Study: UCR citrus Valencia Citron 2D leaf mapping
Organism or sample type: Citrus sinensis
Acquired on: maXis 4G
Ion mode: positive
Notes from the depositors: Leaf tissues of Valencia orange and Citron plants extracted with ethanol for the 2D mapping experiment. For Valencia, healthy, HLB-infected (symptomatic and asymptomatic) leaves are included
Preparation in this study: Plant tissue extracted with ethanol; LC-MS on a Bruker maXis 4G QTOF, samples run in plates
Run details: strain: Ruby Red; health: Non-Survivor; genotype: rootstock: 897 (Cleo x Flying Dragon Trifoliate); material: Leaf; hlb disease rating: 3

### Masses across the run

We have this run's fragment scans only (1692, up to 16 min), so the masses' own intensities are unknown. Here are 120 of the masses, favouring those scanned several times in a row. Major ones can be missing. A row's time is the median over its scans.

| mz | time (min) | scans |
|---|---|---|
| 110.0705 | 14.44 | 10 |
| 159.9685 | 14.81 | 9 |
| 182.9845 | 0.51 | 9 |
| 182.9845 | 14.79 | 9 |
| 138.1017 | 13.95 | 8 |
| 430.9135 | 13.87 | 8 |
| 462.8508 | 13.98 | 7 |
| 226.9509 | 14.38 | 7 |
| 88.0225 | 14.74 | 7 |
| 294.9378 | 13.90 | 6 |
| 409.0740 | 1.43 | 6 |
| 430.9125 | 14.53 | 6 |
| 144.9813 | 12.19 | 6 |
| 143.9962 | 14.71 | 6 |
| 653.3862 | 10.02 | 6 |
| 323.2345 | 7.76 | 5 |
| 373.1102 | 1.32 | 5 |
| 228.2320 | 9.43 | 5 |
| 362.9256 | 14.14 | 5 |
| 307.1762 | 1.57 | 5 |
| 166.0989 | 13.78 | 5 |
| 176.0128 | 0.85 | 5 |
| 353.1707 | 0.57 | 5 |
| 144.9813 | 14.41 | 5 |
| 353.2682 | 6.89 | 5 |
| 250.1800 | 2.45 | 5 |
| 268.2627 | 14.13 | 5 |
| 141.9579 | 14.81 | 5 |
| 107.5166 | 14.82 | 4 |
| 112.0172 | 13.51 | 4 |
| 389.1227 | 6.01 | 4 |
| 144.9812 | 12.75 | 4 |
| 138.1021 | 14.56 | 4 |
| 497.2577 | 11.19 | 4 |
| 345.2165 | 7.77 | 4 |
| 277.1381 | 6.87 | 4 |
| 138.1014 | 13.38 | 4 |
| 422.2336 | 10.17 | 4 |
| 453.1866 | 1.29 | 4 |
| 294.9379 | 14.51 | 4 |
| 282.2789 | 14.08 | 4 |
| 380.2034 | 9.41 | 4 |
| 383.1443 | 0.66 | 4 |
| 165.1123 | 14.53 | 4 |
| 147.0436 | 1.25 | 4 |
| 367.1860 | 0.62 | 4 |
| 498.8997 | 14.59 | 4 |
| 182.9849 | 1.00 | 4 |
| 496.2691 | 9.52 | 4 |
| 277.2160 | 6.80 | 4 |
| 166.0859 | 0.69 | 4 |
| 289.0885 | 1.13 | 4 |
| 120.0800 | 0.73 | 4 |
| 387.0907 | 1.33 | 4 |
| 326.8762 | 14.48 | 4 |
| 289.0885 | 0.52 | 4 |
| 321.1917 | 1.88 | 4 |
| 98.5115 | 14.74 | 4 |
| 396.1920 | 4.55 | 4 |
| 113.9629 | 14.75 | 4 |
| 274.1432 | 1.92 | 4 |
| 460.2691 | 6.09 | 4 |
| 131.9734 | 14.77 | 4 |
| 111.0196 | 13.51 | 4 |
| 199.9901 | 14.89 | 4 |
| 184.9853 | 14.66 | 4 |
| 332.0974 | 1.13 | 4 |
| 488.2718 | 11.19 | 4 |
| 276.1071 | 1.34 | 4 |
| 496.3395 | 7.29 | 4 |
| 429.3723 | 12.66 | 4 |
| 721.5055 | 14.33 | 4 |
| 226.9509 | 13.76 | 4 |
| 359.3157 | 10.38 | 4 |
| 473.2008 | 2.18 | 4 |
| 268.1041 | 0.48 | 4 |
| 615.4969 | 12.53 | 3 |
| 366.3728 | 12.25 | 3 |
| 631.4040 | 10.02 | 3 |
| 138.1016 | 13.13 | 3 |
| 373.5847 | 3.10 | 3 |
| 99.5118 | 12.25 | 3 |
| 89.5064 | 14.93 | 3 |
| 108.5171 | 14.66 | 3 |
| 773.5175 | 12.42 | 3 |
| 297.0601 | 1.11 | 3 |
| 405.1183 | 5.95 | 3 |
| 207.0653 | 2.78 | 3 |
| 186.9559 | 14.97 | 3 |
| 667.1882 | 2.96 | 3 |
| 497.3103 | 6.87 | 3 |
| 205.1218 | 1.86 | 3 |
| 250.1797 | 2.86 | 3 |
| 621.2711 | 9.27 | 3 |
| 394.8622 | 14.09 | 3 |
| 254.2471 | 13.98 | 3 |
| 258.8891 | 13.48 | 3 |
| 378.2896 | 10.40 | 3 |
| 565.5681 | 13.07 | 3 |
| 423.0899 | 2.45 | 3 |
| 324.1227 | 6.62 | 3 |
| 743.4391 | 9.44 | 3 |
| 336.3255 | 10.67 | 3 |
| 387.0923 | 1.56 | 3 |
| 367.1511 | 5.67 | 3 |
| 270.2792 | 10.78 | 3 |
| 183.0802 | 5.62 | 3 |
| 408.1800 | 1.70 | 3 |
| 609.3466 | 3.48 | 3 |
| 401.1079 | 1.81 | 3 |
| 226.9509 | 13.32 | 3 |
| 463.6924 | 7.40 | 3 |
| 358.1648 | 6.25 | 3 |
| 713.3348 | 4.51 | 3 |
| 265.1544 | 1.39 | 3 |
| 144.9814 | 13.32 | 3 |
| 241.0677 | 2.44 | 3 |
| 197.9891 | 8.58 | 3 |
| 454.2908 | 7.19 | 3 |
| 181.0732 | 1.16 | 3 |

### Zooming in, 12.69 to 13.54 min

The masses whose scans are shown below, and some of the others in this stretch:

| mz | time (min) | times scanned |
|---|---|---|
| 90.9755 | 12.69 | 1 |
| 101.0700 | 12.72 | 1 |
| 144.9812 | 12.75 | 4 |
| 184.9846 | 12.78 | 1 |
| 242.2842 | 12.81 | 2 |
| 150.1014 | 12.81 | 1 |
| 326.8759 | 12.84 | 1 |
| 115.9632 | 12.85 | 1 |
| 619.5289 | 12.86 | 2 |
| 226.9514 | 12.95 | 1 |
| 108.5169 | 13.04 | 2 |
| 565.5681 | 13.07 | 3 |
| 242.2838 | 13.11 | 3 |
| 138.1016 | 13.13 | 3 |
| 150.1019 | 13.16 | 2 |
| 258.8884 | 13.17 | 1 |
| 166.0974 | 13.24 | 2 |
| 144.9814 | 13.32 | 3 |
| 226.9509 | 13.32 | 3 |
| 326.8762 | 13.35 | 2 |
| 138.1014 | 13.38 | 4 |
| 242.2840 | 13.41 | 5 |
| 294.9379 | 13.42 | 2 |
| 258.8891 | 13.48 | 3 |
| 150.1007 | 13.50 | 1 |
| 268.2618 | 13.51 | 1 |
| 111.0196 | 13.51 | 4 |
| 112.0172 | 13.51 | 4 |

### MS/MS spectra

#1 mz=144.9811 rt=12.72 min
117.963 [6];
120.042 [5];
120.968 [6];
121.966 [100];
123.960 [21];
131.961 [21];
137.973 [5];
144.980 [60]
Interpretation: Reads as inorganic or metal-containing ion. Confidence 0.80.

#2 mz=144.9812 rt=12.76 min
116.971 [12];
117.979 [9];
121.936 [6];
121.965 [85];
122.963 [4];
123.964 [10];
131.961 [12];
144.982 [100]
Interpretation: Reads as inorganic or metal-containing ion. Confidence 0.80.

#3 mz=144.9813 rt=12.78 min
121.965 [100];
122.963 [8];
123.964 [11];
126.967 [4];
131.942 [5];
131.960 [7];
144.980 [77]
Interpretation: Reads as inorganic or metal-containing ion. Confidence 0.80.

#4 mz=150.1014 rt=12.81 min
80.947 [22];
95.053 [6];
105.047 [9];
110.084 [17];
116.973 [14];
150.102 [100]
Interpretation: Tentative composition C8H12N3+. This scan alone may not settle the call.

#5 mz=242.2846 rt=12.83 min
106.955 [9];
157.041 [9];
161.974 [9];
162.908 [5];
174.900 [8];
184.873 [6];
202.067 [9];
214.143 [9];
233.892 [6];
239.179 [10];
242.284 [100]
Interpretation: Tentative composition C16H36N+.

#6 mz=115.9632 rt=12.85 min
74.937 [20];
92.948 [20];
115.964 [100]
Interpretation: Reads as inorganic or metal-containing ion. This scan alone may not settle the call. Confidence 0.74.

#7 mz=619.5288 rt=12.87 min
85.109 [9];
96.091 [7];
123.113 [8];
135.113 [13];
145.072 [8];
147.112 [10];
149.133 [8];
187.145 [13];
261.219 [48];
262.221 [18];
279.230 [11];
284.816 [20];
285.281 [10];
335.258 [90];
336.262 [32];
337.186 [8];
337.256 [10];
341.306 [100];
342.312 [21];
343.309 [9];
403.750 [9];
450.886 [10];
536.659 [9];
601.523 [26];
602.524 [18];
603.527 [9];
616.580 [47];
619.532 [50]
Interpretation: Tentative composition C39H71O5+.
Peaks: 149.133: C11H17+ | 261.219: C18H29O+ | 279.230: C18H31O2+ | 285.281: C18H37O2+ | 335.258: C21H35O3+ | 341.306: C21H41O3+ | 601.523: C39H69O4+ (loss of H2O) | 619.532: C39H71O5+ precursor

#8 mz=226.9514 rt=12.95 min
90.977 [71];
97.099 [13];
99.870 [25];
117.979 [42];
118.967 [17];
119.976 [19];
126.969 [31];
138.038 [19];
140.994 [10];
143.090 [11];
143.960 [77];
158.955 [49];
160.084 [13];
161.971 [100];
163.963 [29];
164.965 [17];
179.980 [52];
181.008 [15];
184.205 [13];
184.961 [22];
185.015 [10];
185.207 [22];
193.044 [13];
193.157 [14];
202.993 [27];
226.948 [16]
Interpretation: Reads as salt cluster ion. This scan alone may not settle the call. Confidence 0.78.

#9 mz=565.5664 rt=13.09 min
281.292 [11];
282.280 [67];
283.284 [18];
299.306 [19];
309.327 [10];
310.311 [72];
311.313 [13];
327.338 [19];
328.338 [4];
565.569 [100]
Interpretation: [M+H]+ of C36H72N2O2; probably N-[2-(hexadecanoylamino)ethyl]octadecanamide, CCCCCCCCCCCCCCCCCC(=O)NCCNC(=O)CCCCCCCCCCCCCCC or a near isomer. Confidence 0.72.
Peaks: 281.292: C18H37N2+ | 282.280: C18H36NO+ | 299.306: C18H39N2O+ | 309.327: C20H41N2+ | 310.311: C20H40NO+ | 327.338: C20H43N2O+ | 565.569: C36H73N2O2+ precursor

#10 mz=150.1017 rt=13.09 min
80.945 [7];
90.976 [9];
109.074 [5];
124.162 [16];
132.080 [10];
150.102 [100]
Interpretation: Tentative composition C8H12N3+. This scan alone may not settle the call.

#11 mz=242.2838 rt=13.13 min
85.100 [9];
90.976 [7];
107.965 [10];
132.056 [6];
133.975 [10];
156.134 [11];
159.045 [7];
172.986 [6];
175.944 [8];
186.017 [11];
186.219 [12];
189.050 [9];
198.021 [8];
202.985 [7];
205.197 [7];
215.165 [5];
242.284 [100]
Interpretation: Tentative composition C16H36N+. This scan alone may not settle the call.

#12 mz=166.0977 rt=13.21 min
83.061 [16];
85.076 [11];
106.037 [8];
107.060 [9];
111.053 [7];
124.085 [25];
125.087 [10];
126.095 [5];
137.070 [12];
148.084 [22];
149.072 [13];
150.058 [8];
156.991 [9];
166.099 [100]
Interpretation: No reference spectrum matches. No confident formula. Precursor loses NH3 to 149.072. By mass alone: 85.076 C4H9N2+, 83.061 C4H7N2+.

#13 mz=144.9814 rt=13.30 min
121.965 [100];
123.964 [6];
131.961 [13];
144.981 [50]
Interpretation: Reads as inorganic or metal-containing ion. Confidence 0.80.

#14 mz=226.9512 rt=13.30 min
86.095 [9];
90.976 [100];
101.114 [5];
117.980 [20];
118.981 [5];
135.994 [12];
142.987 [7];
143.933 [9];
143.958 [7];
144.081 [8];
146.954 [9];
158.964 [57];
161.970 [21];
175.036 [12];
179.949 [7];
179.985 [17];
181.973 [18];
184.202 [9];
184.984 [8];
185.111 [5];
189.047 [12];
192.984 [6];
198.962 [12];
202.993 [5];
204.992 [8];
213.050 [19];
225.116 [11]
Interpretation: Reads as salt cluster ion. This scan alone may not settle the call. Confidence 0.78.

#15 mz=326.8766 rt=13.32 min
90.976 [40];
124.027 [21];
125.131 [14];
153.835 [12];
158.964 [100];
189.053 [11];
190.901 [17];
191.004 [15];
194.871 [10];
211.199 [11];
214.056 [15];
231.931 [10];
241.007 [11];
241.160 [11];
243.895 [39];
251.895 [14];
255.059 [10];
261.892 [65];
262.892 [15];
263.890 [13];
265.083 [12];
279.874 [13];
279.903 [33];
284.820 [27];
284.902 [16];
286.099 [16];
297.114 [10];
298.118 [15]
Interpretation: Reads as inorganic or metal-containing ion. This scan alone may not settle the call. Confidence 0.75.

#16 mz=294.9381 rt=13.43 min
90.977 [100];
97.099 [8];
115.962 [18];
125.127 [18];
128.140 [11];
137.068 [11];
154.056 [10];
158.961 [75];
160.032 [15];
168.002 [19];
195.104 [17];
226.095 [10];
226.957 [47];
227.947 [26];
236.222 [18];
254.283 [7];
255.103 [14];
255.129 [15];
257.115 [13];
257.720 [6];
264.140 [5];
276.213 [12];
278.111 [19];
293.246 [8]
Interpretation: Reads as salt cluster ion. This scan alone may not settle the call. Confidence 0.94.

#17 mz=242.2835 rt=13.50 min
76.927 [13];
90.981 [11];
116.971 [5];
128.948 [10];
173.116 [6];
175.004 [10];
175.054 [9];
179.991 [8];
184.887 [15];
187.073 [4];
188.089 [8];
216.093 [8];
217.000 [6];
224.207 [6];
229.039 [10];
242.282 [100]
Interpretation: Tentative composition C16H36N+. This scan alone may not settle the call.

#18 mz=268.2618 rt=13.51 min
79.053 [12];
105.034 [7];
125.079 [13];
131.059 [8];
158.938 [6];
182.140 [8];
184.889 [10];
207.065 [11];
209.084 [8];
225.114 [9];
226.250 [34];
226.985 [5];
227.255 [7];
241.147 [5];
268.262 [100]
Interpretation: Tentative composition C17H34NO+. This scan alone may not settle the call.

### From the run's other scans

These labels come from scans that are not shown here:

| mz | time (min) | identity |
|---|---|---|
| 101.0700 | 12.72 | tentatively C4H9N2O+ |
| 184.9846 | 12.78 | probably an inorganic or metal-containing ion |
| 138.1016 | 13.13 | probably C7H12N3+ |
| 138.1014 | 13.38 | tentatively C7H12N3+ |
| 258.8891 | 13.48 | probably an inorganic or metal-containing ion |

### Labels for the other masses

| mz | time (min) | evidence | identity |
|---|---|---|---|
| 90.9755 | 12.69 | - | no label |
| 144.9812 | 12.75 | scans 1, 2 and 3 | probably an inorganic or metal-containing ion |
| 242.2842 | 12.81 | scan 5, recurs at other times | tentatively C16H36N+ (perhaps background, or a peak's tail) |
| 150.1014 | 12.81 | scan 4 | tentatively C8H12N3+ |
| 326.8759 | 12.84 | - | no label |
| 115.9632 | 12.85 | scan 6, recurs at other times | probably an inorganic or metal-containing ion (perhaps background, or a peak's tail) |
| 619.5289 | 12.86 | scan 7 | tentatively C39H71O5+ |
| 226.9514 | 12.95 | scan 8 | probably a salt cluster ion |
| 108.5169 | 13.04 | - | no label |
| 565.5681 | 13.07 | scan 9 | likely N-[2-(hexadecanoylamino)ethyl]octadecanamide or an isomer, C36H72N2O2 [M+H]+, usually a lab contaminant |
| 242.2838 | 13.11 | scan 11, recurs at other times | tentatively C16H36N+ (perhaps background, or a peak's tail) |
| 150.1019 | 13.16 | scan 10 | tentatively C8H12N3+ |
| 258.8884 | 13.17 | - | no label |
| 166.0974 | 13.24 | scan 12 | no label |
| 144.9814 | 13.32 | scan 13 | probably an inorganic or metal-containing ion |
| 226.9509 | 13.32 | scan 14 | probably a salt cluster ion |
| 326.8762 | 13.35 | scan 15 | probably an inorganic or metal-containing ion |
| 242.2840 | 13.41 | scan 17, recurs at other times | tentatively C16H36N+ (perhaps background, or a peak's tail) |
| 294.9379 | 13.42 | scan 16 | probably a salt cluster ion |
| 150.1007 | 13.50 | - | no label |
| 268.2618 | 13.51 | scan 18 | tentatively C17H34NO+ |
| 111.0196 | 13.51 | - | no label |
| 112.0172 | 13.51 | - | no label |